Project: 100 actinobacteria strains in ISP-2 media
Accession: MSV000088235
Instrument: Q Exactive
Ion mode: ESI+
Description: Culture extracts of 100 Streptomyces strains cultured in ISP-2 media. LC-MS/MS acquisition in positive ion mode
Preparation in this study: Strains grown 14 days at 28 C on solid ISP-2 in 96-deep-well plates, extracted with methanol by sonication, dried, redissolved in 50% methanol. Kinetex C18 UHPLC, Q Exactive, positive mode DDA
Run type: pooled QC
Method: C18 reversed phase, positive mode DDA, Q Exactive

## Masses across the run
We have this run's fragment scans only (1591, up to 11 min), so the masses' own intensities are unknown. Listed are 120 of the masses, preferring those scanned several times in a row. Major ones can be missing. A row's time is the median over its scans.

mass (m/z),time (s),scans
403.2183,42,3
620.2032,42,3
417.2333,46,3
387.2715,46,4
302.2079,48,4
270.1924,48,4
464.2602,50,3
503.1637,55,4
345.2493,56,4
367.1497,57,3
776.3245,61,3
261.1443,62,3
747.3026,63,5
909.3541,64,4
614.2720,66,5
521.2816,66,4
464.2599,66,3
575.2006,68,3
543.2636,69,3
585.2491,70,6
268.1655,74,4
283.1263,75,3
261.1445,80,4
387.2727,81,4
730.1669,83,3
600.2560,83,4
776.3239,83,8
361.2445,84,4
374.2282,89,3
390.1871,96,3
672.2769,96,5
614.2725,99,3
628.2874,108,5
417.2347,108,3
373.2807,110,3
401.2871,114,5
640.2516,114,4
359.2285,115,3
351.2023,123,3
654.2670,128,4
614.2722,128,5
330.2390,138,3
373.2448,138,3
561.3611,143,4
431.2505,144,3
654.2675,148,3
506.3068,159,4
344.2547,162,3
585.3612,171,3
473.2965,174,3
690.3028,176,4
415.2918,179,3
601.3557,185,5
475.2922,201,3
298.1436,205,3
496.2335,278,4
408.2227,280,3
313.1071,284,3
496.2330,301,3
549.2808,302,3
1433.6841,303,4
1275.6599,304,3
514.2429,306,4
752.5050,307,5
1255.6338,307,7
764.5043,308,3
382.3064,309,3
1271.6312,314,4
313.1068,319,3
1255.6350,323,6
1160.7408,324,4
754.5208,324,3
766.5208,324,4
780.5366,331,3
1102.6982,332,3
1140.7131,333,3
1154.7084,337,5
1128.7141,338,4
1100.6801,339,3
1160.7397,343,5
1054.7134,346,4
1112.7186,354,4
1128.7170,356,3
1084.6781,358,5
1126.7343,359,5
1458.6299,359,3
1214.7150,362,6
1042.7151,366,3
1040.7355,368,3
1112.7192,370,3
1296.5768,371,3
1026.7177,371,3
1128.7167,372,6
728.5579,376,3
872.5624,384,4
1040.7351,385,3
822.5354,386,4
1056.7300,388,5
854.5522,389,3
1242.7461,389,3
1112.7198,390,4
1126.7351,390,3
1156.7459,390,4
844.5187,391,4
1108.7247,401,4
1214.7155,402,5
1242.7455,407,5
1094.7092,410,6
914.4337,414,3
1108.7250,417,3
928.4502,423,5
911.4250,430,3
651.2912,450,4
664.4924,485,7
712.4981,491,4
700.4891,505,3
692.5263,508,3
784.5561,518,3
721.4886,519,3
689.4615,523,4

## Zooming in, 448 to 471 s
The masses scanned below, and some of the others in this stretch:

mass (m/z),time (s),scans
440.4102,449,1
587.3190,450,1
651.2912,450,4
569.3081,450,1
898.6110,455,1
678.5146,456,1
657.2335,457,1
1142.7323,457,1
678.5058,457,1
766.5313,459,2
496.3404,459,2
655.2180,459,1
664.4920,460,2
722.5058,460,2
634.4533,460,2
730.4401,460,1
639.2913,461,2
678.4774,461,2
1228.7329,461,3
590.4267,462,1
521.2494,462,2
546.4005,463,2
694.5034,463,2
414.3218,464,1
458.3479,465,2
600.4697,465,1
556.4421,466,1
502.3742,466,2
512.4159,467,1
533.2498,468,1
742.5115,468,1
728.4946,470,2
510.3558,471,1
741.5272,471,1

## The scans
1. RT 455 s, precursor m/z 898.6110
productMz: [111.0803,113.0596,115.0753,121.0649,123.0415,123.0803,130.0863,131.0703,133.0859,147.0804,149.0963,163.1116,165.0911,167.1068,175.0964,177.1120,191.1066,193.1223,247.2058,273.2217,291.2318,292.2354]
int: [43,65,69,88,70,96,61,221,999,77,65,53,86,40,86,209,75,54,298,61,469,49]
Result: Tentatively CCCCCCCCCc1ccc(OCCOCCOCCOCCOCCOCCOCCOCCOCCOCCOCCOCCOCCOCCOCCO)cc1 or a related isomer (C45H84O16, [M+NH4]+).
Candidates for C45H84O16 [M+NH4]+, with the chance of each:
- CCCCCCCCCc1ccc(OCCOCCOCCOCCOCCOCCOCCOCCOCCOCCOCCOCCOCCOCCOCCO)cc1 (0.25)
- CCCCCC(C)(CC)c1ccc(OCCOCCOCCOCCOCCOCCOCCOCCOCCOCCOCCOCCOCCOCCOCCO)cc1 (0.04)
- none of these (0.71)
Peak assignments:
- m/z 291.2318 C19H31O2+
- m/z 273.2217 C19H29O+
- m/z 247.2058 C17H27O+
- m/z 193.1223 C12H17O2+
- m/z 191.1066 C12H15O2+
- m/z 177.1120 C8H17O4+
- m/z 175.0964 C8H15O4+
- m/z 167.1068 C10H15O2+
- m/z 165.0911 C10H13O2+
- m/z 163.1116 C11H15O+
- m/z 149.0963 C10H13O+
- m/z 147.0804 C10H11O+
- m/z 133.0859 C6H13O3+
- m/z 131.0703 C6H11O3+
- m/z 123.0803 C8H11O+
- m/z 121.0649 C8H9O+
- m/z 115.0753 C6H11O2+
- m/z 113.0596 C6H9O2+
- m/z 111.0803 C7H11O+

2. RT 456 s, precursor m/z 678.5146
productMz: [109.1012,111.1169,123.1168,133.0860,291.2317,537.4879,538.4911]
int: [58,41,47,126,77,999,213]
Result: Formula candidates: C36H72NO10+, score 0.69. The first would be C36H68O10 as [M+NH4]+. Under C36H72NO10+: fragment formulas: 537.4879 C34H65O4+, 291.2317 C19H31O2+, 123.1168 C9H15+, 111.1169 C8H15+, 109.1012 C8H13+. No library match.

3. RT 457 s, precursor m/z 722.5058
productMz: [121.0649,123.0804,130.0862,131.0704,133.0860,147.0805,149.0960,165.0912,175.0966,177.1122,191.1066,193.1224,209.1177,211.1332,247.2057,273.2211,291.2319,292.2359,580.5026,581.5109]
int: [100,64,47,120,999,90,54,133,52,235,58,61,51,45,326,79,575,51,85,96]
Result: Tentatively CCCCCCCCCc1ccc(OCCOCCOCCOCCOCCOCCOCCOCCOCCOCCOCCO)cc1 or a related isomer (C37H68O12, [M+NH4]+). Likely class: Phenol ethers.
Candidates for C37H68O12 [M+NH4]+, with the chance of each:
- CCCCCCCCCc1ccc(OCCOCCOCCOCCOCCOCCOCCOCCOCCOCCOCCO)cc1 (0.39)
- CCCCCCC(C)(C)c1ccc(OCCOCCOCCOCCOCCOCCOCCOCCOCCOCCOCCO)cc1 (0.05)
- CCC(C)CCC(CC)c1ccc(OCCOCCOCCOCCOCCOCCOCCOCCOCCOCCOCCO)cc1 (0.05)
- CCCCCC(C)(CC)c1ccc(OCCOCCOCCOCCOCCOCCOCCOCCOCCOCCOCCO)cc1 (0.04)
- none of these (0.47)
Peak assignments:
- m/z 291.2319 C19H31O2+
- m/z 273.2211 C19H29O+
- m/z 247.2057 C17H27O+
- m/z 211.1332 C12H19O3+
- m/z 209.1177 C12H17O3+
- m/z 193.1224 C12H17O2+
- m/z 191.1066 C12H15O2+
- m/z 177.1122 C8H17O4+
- m/z 175.0966 C8H15O4+
- m/z 165.0912 C10H13O2+
- m/z 149.0960 C10H13O+
- m/z 147.0805 C10H11O+
- m/z 133.0860 C6H13O3+
- m/z 131.0704 C6H11O3+
- m/z 123.0804 C8H11O+
- m/z 121.0649 C8H9O+

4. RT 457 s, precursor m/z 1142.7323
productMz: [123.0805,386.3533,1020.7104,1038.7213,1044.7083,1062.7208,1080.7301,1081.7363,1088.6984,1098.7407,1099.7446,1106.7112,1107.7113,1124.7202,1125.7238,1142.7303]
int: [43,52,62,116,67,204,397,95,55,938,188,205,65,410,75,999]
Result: Tentatively Niphimycin, CNC(=N)NCCCC=CCCCC(C)CC(C)C1OC(=O)C(C)C(O)C=CC(C)C(O)CC(O)C(C)C(O)CCC(C)C(O)CC2(O)OC(CC(OC(=O)CC(=O)O)CC(O)CC(O)C(C)C(O)C=CC=CC1C)CC(O)C2O or a related isomer (C59H103N3O18, [M+H]+). Likely class: Macrolides and analogues.
Candidates for C59H103N3O18 [M+H]+, with the chance of each:
- Niphimycin, CNC(=N)NCCCC=CCCCC(C)CC(C)C1OC(=O)C(C)C(O)C=CC(C)C(O)CC(O)C(C)C(O)CCC(C)C(O)CC2(O)OC(CC(OC(=O)CC(=O)O)CC(O)CC(O)C(C)C(O)C=CC=CC1C)CC(O)C2O (0.25)
- Scopafungin, CC(CCCC=CCCCN(C)C(=N)N)CC(C)C1OC(=O)C(C)C(O)C=CC(C)C(O)C(C)C(O)C(C)C(O)CCCC(O)CC2(O)OC(CC(OC(=O)CC(=O)O)CC(O)CC(O)C(C)C(O)C=CC=CC1C)CC(O)C2O (0.21)
- niphimycin C, CN=C(N)NCCCC=CCCCC(C)CC(C)C1OC(=O)C(C)C(O)C=CC(C)C(O)CC(O)C(C)C(O)CCC(C)C(O)CC2(O)OC(CC(O)CC(OC(=O)CC(=O)O)CC(O)C(C)C(O)C=CC=CC1C)CC(O)C2O (0.11)
- none of these (0.43)
Peak assignments:
- m/z 1142.7303 C59H104N3O18+ precursor
- m/z 1124.7202 C59H102N3O17+ (loss of H2O)
- m/z 1106.7112 C59H100N3O16+ (loss of 2 H2O)
- m/z 1098.7407 C58H104N3O16+ (loss of CO2)
- m/z 1088.6984 C59H98N3O15+ (loss of 3 H2O)
- m/z 1080.7301 C58H102N3O15+ (loss of CH2O3)
- m/z 1062.7208 C58H100N3O14+ (loss of CH4O4)
- m/z 1044.7083 C58H98N3O13+
- m/z 1038.7213 C56H100N3O14+
- m/z 1020.7104 C56H98N3O13+
- m/z 386.3533 C25H44N3+
- m/z 123.0805 C8H11O+

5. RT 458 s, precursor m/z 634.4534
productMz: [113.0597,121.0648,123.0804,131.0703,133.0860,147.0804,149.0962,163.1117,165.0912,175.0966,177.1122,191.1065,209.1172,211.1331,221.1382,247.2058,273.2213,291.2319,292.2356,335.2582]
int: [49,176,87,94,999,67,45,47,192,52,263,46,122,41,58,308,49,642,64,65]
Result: [M+NH4]+ of C33H60O10; best candidate, uncertain: Nonoxynol-9, CCCCCCCCCc1ccc(OCCOCCOCCOCCOCCOCCOCCOCCOCCO)cc1. Likely class: Phenol ethers.
Candidates for C33H60O10 [M+NH4]+, with the chance of each:
- Nonoxynol-9, CCCCCCCCCc1ccc(OCCOCCOCCOCCOCCOCCOCCOCCOCCO)cc1 (0.64)
- CCC(C)CC(C)(CC)c1ccc(OCCOCCOCCOCCOCCOCCOCCOCCOCCO)cc1 (0.06)
- CCC(C)CCC(CC)c1ccc(OCCOCCOCCOCCOCCOCCOCCOCCOCCO)cc1 (0.05)
- CCCCCCC(C)(C)c1ccc(OCCOCCOCCOCCOCCOCCOCCOCCOCCO)cc1 (0.04)
- none of these (0.21)
Peak assignments:
- m/z 335.2582 C21H35O3+
- m/z 291.2319 C19H31O2+
- m/z 273.2213 C19H29O+
- m/z 247.2058 C17H27O+
- m/z 221.1382 C10H21O5+
- m/z 211.1331 C12H19O3+
- m/z 209.1172 C12H17O3+
- m/z 191.1065 C12H15O2+
- m/z 177.1122 C8H17O4+
- m/z 175.0966 C8H15O4+
- m/z 165.0912 C10H13O2+
- m/z 163.1117 C11H15O+
- m/z 149.0962 C10H13O+
- m/z 147.0804 C10H11O+
- m/z 133.0860 C6H13O3+
- m/z 131.0703 C6H11O3+
- m/z 123.0804 C8H11O+
- m/z 121.0648 C8H9O+
- m/z 113.0597 C6H9O2+

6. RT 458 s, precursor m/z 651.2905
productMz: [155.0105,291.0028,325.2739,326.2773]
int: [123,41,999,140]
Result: Best ion formula, uncertain: C26H53O14P2+.
Candidates for C26H52O14P2 [M+H]+, with the chance of each:
- CCCCCCCC=CCCCCCCCC(=O)OCC(O)COP(=O)(O)OCC(O)COP(=O)(O)OCC(O)CO (in silico) (0.15)
- none of these (0.85)
Peak assignments:
- m/z 325.2739 C20H37O3+
- m/z 291.0028 C6H13O9P2+
- m/z 155.0105 C3H8O5P+

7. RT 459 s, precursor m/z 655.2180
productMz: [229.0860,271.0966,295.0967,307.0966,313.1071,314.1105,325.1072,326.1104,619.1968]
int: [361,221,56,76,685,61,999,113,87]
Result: C37H35O11+; most likely C37H34O11 as [M+H]+. No structure assigned.
Peak assignments:
- m/z 619.1968 C37H31O9+ (loss of 2 H2O)
- m/z 325.1072 C19H17O5+
- m/z 313.1071 C18H17O5+
- m/z 307.0966 C19H15O4+
- m/z 295.0967 C18H15O4+
- m/z 271.0966 C16H15O4+
- m/z 229.0860 C14H13O3+

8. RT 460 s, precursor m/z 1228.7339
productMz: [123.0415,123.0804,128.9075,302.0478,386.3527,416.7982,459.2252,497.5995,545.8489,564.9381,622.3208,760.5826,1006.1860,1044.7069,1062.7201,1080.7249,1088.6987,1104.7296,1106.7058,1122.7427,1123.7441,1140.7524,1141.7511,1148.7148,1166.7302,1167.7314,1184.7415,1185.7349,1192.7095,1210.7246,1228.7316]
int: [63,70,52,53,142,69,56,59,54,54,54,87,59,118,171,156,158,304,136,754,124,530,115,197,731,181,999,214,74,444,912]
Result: C62H106N3O21+; most likely C62H105N3O21 as [M+H]+. No structure assigned. Likely class: Carboxylic acids and derivatives.
Candidates for C62H105N3O21 [M+H]+, with the chance of each:
- 19-O-malonylniphimycin, CNC(=N)NCCCC=CCCCC(C)CC(C)C1OC(=O)C(C)C(O)C=CC(C)C(O)CC(O)C(C)C(O)CCC(C)C(O)CC2(O)OC(CC(OC(=O)CC(=O)O)CC(O)CC(O)C(C)C(O)C=CC=CC1C)CC(OC(=O)CC(=O)O)C2O (0.16)
- Niphimycin D, CN=C(N)NCCCC=CCCCC(C)CC(C)C1OC(=O)C(C)C(O)C=CC(C)C(O)CC(O)C(C)C(O)CCC(C)C(O)CC2(O)OC(CC(O)CC(OC(=O)CC(=O)O)CC(O)C(C)C(O)C=CC=CC1C)CC(OC(=O)CC(=O)O)C2O (0.09)
- Niphimycin E, CNC(=N)NCCCC=CCCCC(C)CC(C)C1OC(=O)C(C)C(O)C=CC(C)C(O)CC(O)C(C)C(O)CCC(C)C(OC(=O)CC(=O)O)CC2(O)OC(CC(OC(=O)CC(=O)O)CC(O)CC(O)C(C)C(O)C=CC=CC1C)CC(O)C2O (0.04)
- CNC(=N)NCCCC=CCCCC(C)CC(C)C1OC(=O)C(C)C(O)C=CC(C)C(O)CC(O)C(C)C(O)CCC(C)C(O)CC2(O)OC(CC(OC(=O)CC(=O)O)CC(O)CC(O)C(C)C(O)C=CC=CC1C)CC(O)C2OC(=O)CC(=O)O (0.03)
- none of these (0.68)
Peak assignments:
- m/z 1228.7316 C62H106N3O21+ precursor
- m/z 1210.7246 C62H104N3O20+ (loss of H2O)
- m/z 1192.7095 C62H102N3O19+ (loss of 2 H2O)
- m/z 1184.7415 C61H106N3O19+ (loss of CO2)
- m/z 1166.7302 C61H104N3O18+ (loss of CH2O3)
- m/z 1148.7148 C58H104N2O20+•
- m/z 1140.7524 C60H106N3O17+ (loss of C2O4)
- m/z 1122.7427 C60H104N3O16+
- m/z 1106.7058 C56H102N2O19+•
- m/z 1104.7296 C60H102N3O15+
- m/z 1088.6987 C59H98N3O15+
- m/z 1062.7201 C58H100N3O14+
- m/z 760.5826 C44H78N3O7+
- m/z 386.3527 C25H44N3+
- m/z 123.0804 C8H11O+

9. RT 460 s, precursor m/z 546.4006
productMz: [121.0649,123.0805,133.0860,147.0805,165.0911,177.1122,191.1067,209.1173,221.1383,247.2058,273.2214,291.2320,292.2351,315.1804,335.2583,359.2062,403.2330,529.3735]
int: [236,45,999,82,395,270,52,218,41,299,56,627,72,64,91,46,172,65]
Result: Tentatively CCCCCCCCCc1ccc(OCCOCCOCCOCCOCCOCCOCCO)cc1 or a related isomer (C29H52O8, [M+NH4]+).
Candidates for C29H52O8 [M+NH4]+, with the chance of each:
- CCCCCCCCCc1ccc(OCCOCCOCCOCCOCCOCCOCCO)cc1 (0.21)
- CCCCCCC(C)(C)c1ccc(OCCOCCOCCOCCOCCOCCOCCO)cc1 (0.17)
- none of these (0.62)
Peak assignments:
- m/z 529.3735 C29H53O8+ (loss of NH3)
- m/z 403.2330 C20H35O8+
- m/z 359.2062 C18H31O7+
- m/z 315.1804 C16H27O6+
- m/z 291.2320 C19H31O2+
- m/z 273.2214 C19H29O+
- m/z 247.2058 C17H27O+
- m/z 209.1173 C12H17O3+
- m/z 191.1067 C12H15O2+
- m/z 165.0911 C10H13O2+
- m/z 147.0805 C10H11O+
- m/z 123.0805 C8H11O+
- m/z 121.0649 C8H9O+

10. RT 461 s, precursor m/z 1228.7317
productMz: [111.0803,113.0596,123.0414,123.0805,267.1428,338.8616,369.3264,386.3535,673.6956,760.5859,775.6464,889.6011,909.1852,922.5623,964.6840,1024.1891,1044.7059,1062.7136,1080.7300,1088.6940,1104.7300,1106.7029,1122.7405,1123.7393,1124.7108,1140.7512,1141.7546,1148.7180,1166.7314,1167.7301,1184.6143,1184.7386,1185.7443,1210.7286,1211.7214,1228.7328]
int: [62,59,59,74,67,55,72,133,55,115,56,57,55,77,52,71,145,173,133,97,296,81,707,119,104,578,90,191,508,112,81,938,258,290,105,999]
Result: C62H106N3O21+; most likely C62H105N3O21 as [M+H]+. No structure assigned. Likely class: Carboxylic acids and derivatives.
Candidates for C62H105N3O21 [M+H]+, with the chance of each:
- 19-O-malonylniphimycin, CNC(=N)NCCCC=CCCCC(C)CC(C)C1OC(=O)C(C)C(O)C=CC(C)C(O)CC(O)C(C)C(O)CCC(C)C(O)CC2(O)OC(CC(OC(=O)CC(=O)O)CC(O)CC(O)C(C)C(O)C=CC=CC1C)CC(OC(=O)CC(=O)O)C2O (0.16)
- Niphimycin D, CN=C(N)NCCCC=CCCCC(C)CC(C)C1OC(=O)C(C)C(O)C=CC(C)C(O)CC(O)C(C)C(O)CCC(C)C(O)CC2(O)OC(CC(O)CC(OC(=O)CC(=O)O)CC(O)C(C)C(O)C=CC=CC1C)CC(OC(=O)CC(=O)O)C2O (0.09)
- Niphimycin E, CNC(=N)NCCCC=CCCCC(C)CC(C)C1OC(=O)C(C)C(O)C=CC(C)C(O)CC(O)C(C)C(O)CCC(C)C(OC(=O)CC(=O)O)CC2(O)OC(CC(OC(=O)CC(=O)O)CC(O)CC(O)C(C)C(O)C=CC=CC1C)CC(O)C2O (0.04)
- CNC(=N)NCCCC=CCCCC(C)CC(C)C1OC(=O)C(C)C(O)C=CC(C)C(O)CC(O)C(C)C(O)CCC(C)C(O)CC2(O)OC(CC(OC(=O)CC(=O)O)CC(O)CC(O)C(C)C(O)C=CC=CC1C)CC(O)C2OC(=O)CC(=O)O (0.03)
- none of these (0.68)
Peak assignments:
- m/z 1228.7328 C62H106N3O21+ precursor
- m/z 1184.7386 C61H106N3O19+ (loss of CO2)
- m/z 1166.7314 C61H104N3O18+ (loss of CH2O3)
- m/z 1140.7512 C60H106N3O17+ (loss of C2O4)
- m/z 1124.7108 C60H102NO18+
- m/z 1123.7393 C61H105NO17+•
- m/z 1122.7405 C60H104N3O16+
- m/z 1104.7300 C60H102N3O15+
- m/z 1080.7300 C58H102N3O15+
- m/z 964.6840 C53H94N3O12+
- m/z 922.5623 C48H80N3O14+
- m/z 775.6464 C48H87O7+
- m/z 386.3535 C25H44N3+
- m/z 369.3264 C25H41N2+
- m/z 123.0805 C8H11O+
- m/z 113.0596 C6H9O2+
- m/z 111.0803 C7H11O+

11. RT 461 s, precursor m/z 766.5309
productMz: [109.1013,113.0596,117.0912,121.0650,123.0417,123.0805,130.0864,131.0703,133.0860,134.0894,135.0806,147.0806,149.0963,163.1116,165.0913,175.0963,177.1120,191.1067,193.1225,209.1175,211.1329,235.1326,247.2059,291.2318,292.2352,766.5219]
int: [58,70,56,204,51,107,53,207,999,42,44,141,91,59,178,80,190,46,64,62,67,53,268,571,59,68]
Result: Tentatively CCCCCCCCCc1ccc(OCCOCCOCCOCCOCCOCCOCCOCCOCCOCCOCCOCCO)cc1 or a related isomer (C39H72O13, [M+NH4]+). Likely class: Phenol ethers.
Candidates for C39H72O13 [M+NH4]+, with the chance of each:
- CCCCCCCCCc1ccc(OCCOCCOCCOCCOCCOCCOCCOCCOCCOCCOCCOCCO)cc1 (0.36)
- CCC(C)CCC(CC)c1ccc(OCCOCCOCCOCCOCCOCCOCCOCCOCCOCCOCCOCCO)cc1 (0.04)
- CCCCCCC(C)(C)c1ccc(OCCOCCOCCOCCOCCOCCOCCOCCOCCOCCOCCOCCO)cc1 (0.03)
- none of these (0.57)
Peak assignments:
- m/z 291.2318 C19H31O2+
- m/z 247.2059 C17H27O+
- m/z 235.1326 C14H19O3+
- m/z 211.1329 C12H19O3+
- m/z 209.1175 C12H17O3+
- m/z 193.1225 C12H17O2+
- m/z 191.1067 C12H15O2+
- m/z 177.1120 C8H17O4+
- m/z 175.0963 C8H15O4+
- m/z 165.0913 C10H13O2+
- m/z 163.1116 C11H15O+
- m/z 149.0963 C10H13O+
- m/z 147.0806 C10H11O+
- m/z 135.0806 C9H11O+
- m/z 133.0860 C6H13O3+
- m/z 131.0703 C6H11O3+
- m/z 123.0805 C8H11O+
- m/z 121.0650 C8H9O+
- m/z 117.0912 C6H13O2+
- m/z 113.0596 C6H9O2+
- m/z 109.1013 C8H13+

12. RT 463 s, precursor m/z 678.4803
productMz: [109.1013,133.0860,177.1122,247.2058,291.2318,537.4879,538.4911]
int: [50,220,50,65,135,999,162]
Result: Tentatively CCCCCCCCCc1ccc(OCCOCCOCCOCCOCCOCCOCCOCCOCCOCCO)cc1 or a related isomer (C35H64O11, [M+NH4]+).
Candidates for C35H64O11 [M+NH4]+, with the chance of each:
- CCCCCCCCCc1ccc(OCCOCCOCCOCCOCCOCCOCCOCCOCCOCCO)cc1 (0.20)
- CCCCCC(C)(CC)c1ccc(OCCOCCOCCOCCOCCOCCOCCOCCOCCOCCO)cc1 (0.03)
- none of these (0.77)
Peak assignments:
- m/z 537.4879 C34H65O4+
- m/z 291.2318 C19H31O2+
- m/z 247.2058 C17H27O+
- m/z 177.1122 C8H17O4+
- m/z 133.0860 C6H13O3+
- m/z 109.1013 C8H13+

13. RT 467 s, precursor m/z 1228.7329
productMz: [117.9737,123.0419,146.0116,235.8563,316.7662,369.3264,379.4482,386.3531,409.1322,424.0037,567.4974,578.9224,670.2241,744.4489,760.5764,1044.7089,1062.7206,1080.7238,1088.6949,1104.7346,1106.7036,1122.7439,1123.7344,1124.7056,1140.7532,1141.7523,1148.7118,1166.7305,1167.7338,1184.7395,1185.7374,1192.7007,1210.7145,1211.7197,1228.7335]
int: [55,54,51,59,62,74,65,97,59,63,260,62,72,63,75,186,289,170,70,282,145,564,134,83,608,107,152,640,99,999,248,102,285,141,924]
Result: C62H106N3O21+; most likely C62H105N3O21 as [M+H]+. No structure assigned. Likely class: Carboxylic acids and derivatives.
Candidates for C62H105N3O21 [M+H]+, with the chance of each:
- 19-O-malonylniphimycin, CNC(=N)NCCCC=CCCCC(C)CC(C)C1OC(=O)C(C)C(O)C=CC(C)C(O)CC(O)C(C)C(O)CCC(C)C(O)CC2(O)OC(CC(OC(=O)CC(=O)O)CC(O)CC(O)C(C)C(O)C=CC=CC1C)CC(OC(=O)CC(=O)O)C2O (0.16)
- Niphimycin D, CN=C(N)NCCCC=CCCCC(C)CC(C)C1OC(=O)C(C)C(O)C=CC(C)C(O)CC(O)C(C)C(O)CCC(C)C(O)CC2(O)OC(CC(O)CC(OC(=O)CC(=O)O)CC(O)C(C)C(O)C=CC=CC1C)CC(OC(=O)CC(=O)O)C2O (0.09)
- Niphimycin E, CNC(=N)NCCCC=CCCCC(C)CC(C)C1OC(=O)C(C)C(O)C=CC(C)C(O)CC(O)C(C)C(O)CCC(C)C(OC(=O)CC(=O)O)CC2(O)OC(CC(OC(=O)CC(=O)O)CC(O)CC(O)C(C)C(O)C=CC=CC1C)CC(O)C2O (0.04)
- CNC(=N)NCCCC=CCCCC(C)CC(C)C1OC(=O)C(C)C(O)C=CC(C)C(O)CC(O)C(C)C(O)CCC(C)C(O)CC2(O)OC(CC(OC(=O)CC(=O)O)CC(O)CC(O)C(C)C(O)C=CC=CC1C)CC(O)C2OC(=O)CC(=O)O (0.03)
- none of these (0.68)
Peak assignments:
- m/z 1228.7335 C62H106N3O21+ precursor
- m/z 1184.7395 C61H106N3O19+ (loss of CO2)
- m/z 1166.7305 C61H104N3O18+ (loss of CH2O3)
- m/z 1140.7532 C60H106N3O17+ (loss of C2O4)
- m/z 1122.7439 C60H104N3O16+
- m/z 1106.7036 C56H102N2O19+•
- m/z 1104.7346 C60H102N3O15+
- m/z 1062.7206 C58H100N3O14+
- m/z 1044.7089 C58H98N3O13+
- m/z 744.4489 C33H66N3O15+
- m/z 386.3531 C25H44N3+
- m/z 369.3264 C25H41N2+

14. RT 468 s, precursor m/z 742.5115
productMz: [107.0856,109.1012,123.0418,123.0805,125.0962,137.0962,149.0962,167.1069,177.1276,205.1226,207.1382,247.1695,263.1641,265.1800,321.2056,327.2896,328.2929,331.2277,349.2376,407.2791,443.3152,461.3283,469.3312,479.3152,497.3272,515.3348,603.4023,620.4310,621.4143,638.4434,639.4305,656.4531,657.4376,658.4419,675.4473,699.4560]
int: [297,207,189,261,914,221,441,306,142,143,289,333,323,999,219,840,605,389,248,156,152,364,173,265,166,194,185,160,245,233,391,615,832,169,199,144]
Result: Best ion formula, uncertain: C40H72NO11+. A better scan would help confirm this.
Peak assignments:
- m/z 699.4560 C37H65NO11+•
- m/z 675.4473 C39H63O9+
- m/z 657.4376 C39H61O8+
- m/z 656.4531 C39H62NO7+
- m/z 638.4434 C39H60NO6+
- m/z 407.2791 C24H39O5+
- m/z 349.2376 C21H33O4+
- m/z 331.2277 C21H31O3+
- m/z 327.2896 C20H39O3+
- m/z 321.2056 C19H29O4+
- m/z 265.1800 C16H25O3+
- m/z 263.1641 C16H23O3+
- m/z 247.1695 C16H23O2+
- m/z 207.1382 C13H19O2+
- m/z 205.1226 C13H17O2+
- m/z 177.1276 C12H17O+
- m/z 167.1069 C10H15O2+
- m/z 149.0962 C10H13O+
- m/z 137.0962 C9H13O+
- m/z 125.0962 C8H13O+
- m/z 123.0805 C8H11O+
- m/z 109.1012 C8H13+
- m/z 107.0856 C8H11+

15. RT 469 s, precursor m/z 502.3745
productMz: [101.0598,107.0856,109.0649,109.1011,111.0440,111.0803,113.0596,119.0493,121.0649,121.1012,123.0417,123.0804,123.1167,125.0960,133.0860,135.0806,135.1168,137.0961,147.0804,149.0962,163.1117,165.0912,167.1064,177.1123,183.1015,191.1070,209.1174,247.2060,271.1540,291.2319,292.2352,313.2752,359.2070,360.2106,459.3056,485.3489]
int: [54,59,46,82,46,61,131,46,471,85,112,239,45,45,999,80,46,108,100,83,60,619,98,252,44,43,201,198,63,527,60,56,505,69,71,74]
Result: Tentatively CCCCCCCCCc1ccc(OCCOCCOCCOCCOCCOCCO)cc1 or a related isomer (C27H48O7, [M+NH4]+). Likely class: Benzene and substituted derivatives.
Candidates for C27H48O7 [M+NH4]+, with the chance of each:
- CCCCCCCCCc1ccc(OCCOCCOCCOCCOCCOCCO)cc1 (0.37)
- CCCCCCC(C)(C)c1ccc(OCCOCCOCCOCCOCCOCCO)cc1 (0.29)
- CCC(C)CCC(CC)c1ccc(OCCOCCOCCOCCOCCOCCO)cc1 (0.04)
- none of these (0.30)
Peak assignments:
- m/z 485.3489 C27H49O7+ (loss of NH3)
- m/z 359.2070 C18H31O7+
- m/z 271.1540 C14H23O5+
- m/z 247.2060 C17H27O+
- m/z 209.1174 C12H17O3+
- m/z 191.1070 C12H15O2+
- m/z 183.1015 C10H15O3+
- m/z 167.1064 C10H15O2+
- m/z 165.0912 C10H13O2+
- m/z 163.1117 C11H15O+
- m/z 149.0962 C10H13O+
- m/z 147.0804 C10H11O+
- m/z 137.0961 C9H13O+
- m/z 135.1168 C10H15+
- m/z 135.0806 C9H11O+
- m/z 125.0960 C8H13O+
- m/z 123.1167 C9H15+
- m/z 123.0804 C8H11O+
- m/z 121.1012 C9H13+
- m/z 121.0649 C8H9O+
- m/z 119.0493 C8H7O+
- m/z 113.0596 C6H9O2+
- m/z 111.0803 C7H11O+
- m/z 111.0440 C6H7O2+
- m/z 109.1011 C8H13+
- m/z 109.0649 C7H9O+
- m/z 107.0856 C8H11+
- m/z 101.0598 C5H9O2+

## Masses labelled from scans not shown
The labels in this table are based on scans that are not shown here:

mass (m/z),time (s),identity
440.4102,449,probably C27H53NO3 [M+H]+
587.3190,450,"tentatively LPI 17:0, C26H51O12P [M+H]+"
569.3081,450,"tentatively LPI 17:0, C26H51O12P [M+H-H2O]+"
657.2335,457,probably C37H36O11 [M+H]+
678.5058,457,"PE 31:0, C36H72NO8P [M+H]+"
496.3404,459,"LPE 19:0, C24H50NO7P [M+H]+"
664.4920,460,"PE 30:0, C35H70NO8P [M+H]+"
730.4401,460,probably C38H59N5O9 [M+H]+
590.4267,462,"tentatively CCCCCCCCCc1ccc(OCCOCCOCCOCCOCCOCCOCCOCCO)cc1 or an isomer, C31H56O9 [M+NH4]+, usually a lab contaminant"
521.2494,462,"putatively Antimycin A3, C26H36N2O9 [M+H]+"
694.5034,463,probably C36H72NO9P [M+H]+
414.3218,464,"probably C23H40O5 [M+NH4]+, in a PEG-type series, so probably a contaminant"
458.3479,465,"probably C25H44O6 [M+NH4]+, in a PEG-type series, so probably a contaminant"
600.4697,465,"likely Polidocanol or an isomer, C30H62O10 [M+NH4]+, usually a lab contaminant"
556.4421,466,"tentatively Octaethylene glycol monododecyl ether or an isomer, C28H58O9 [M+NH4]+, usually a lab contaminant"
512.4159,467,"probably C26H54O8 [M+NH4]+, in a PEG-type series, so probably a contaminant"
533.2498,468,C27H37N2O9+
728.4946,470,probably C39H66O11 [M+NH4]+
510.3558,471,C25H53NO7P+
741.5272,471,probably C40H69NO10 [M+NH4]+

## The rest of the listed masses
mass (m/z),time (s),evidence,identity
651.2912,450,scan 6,tentatively C26H53O14P2+
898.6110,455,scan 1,"tentatively CCCCCCCCCc1ccc(OCCOCCOCCOCCOCCOCCOCCOCCOCCOCCOCCOCCOCCOCCOCCO)cc1 or an isomer, C45H84O16 [M+NH4]+, usually a lab contaminant"
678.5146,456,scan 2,unknown
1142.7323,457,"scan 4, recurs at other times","tentatively Niphimycin or an isomer, C59H103N3O18 [M+H]+ (perhaps background, or a peak's tail)"
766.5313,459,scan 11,"tentatively CCCCCCCCCc1ccc(OCCOCCOCCOCCOCCOCCOCCOCCOCCOCCOCCOCCO)cc1 or an isomer, C39H72O13 [M+NH4]+, usually a lab contaminant"
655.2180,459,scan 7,probably C37H34O11 [M+H]+
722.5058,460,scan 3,"tentatively CCCCCCCCCc1ccc(OCCOCCOCCOCCOCCOCCOCCOCCOCCOCCOCCO)cc1 or an isomer, C37H68O12 [M+NH4]+, usually a lab contaminant"
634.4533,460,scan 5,"tentatively Nonoxynol-9, C33H60O10 [M+NH4]+, usually a lab contaminant"
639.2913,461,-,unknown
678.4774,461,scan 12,"tentatively CCCCCCCCCc1ccc(OCCOCCOCCOCCOCCOCCOCCOCCOCCOCCO)cc1 or an isomer, C35H64O11 [M+NH4]+, usually a lab contaminant"
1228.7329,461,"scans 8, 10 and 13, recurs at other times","probably C62H105N3O21 [M+H]+ (perhaps background, or a peak's tail)"
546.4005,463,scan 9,"tentatively CCCCCCCCCc1ccc(OCCOCCOCCOCCOCCOCCOCCO)cc1 or an isomer, C29H52O8 [M+NH4]+, usually a lab contaminant"
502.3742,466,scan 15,"tentatively CCCCCCCCCc1ccc(OCCOCCOCCOCCOCCOCCO)cc1 or an isomer, C27H48O7 [M+NH4]+, usually a lab contaminant"
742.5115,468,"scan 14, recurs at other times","tentatively C40H72NO11+ (perhaps background, or a peak's tail)"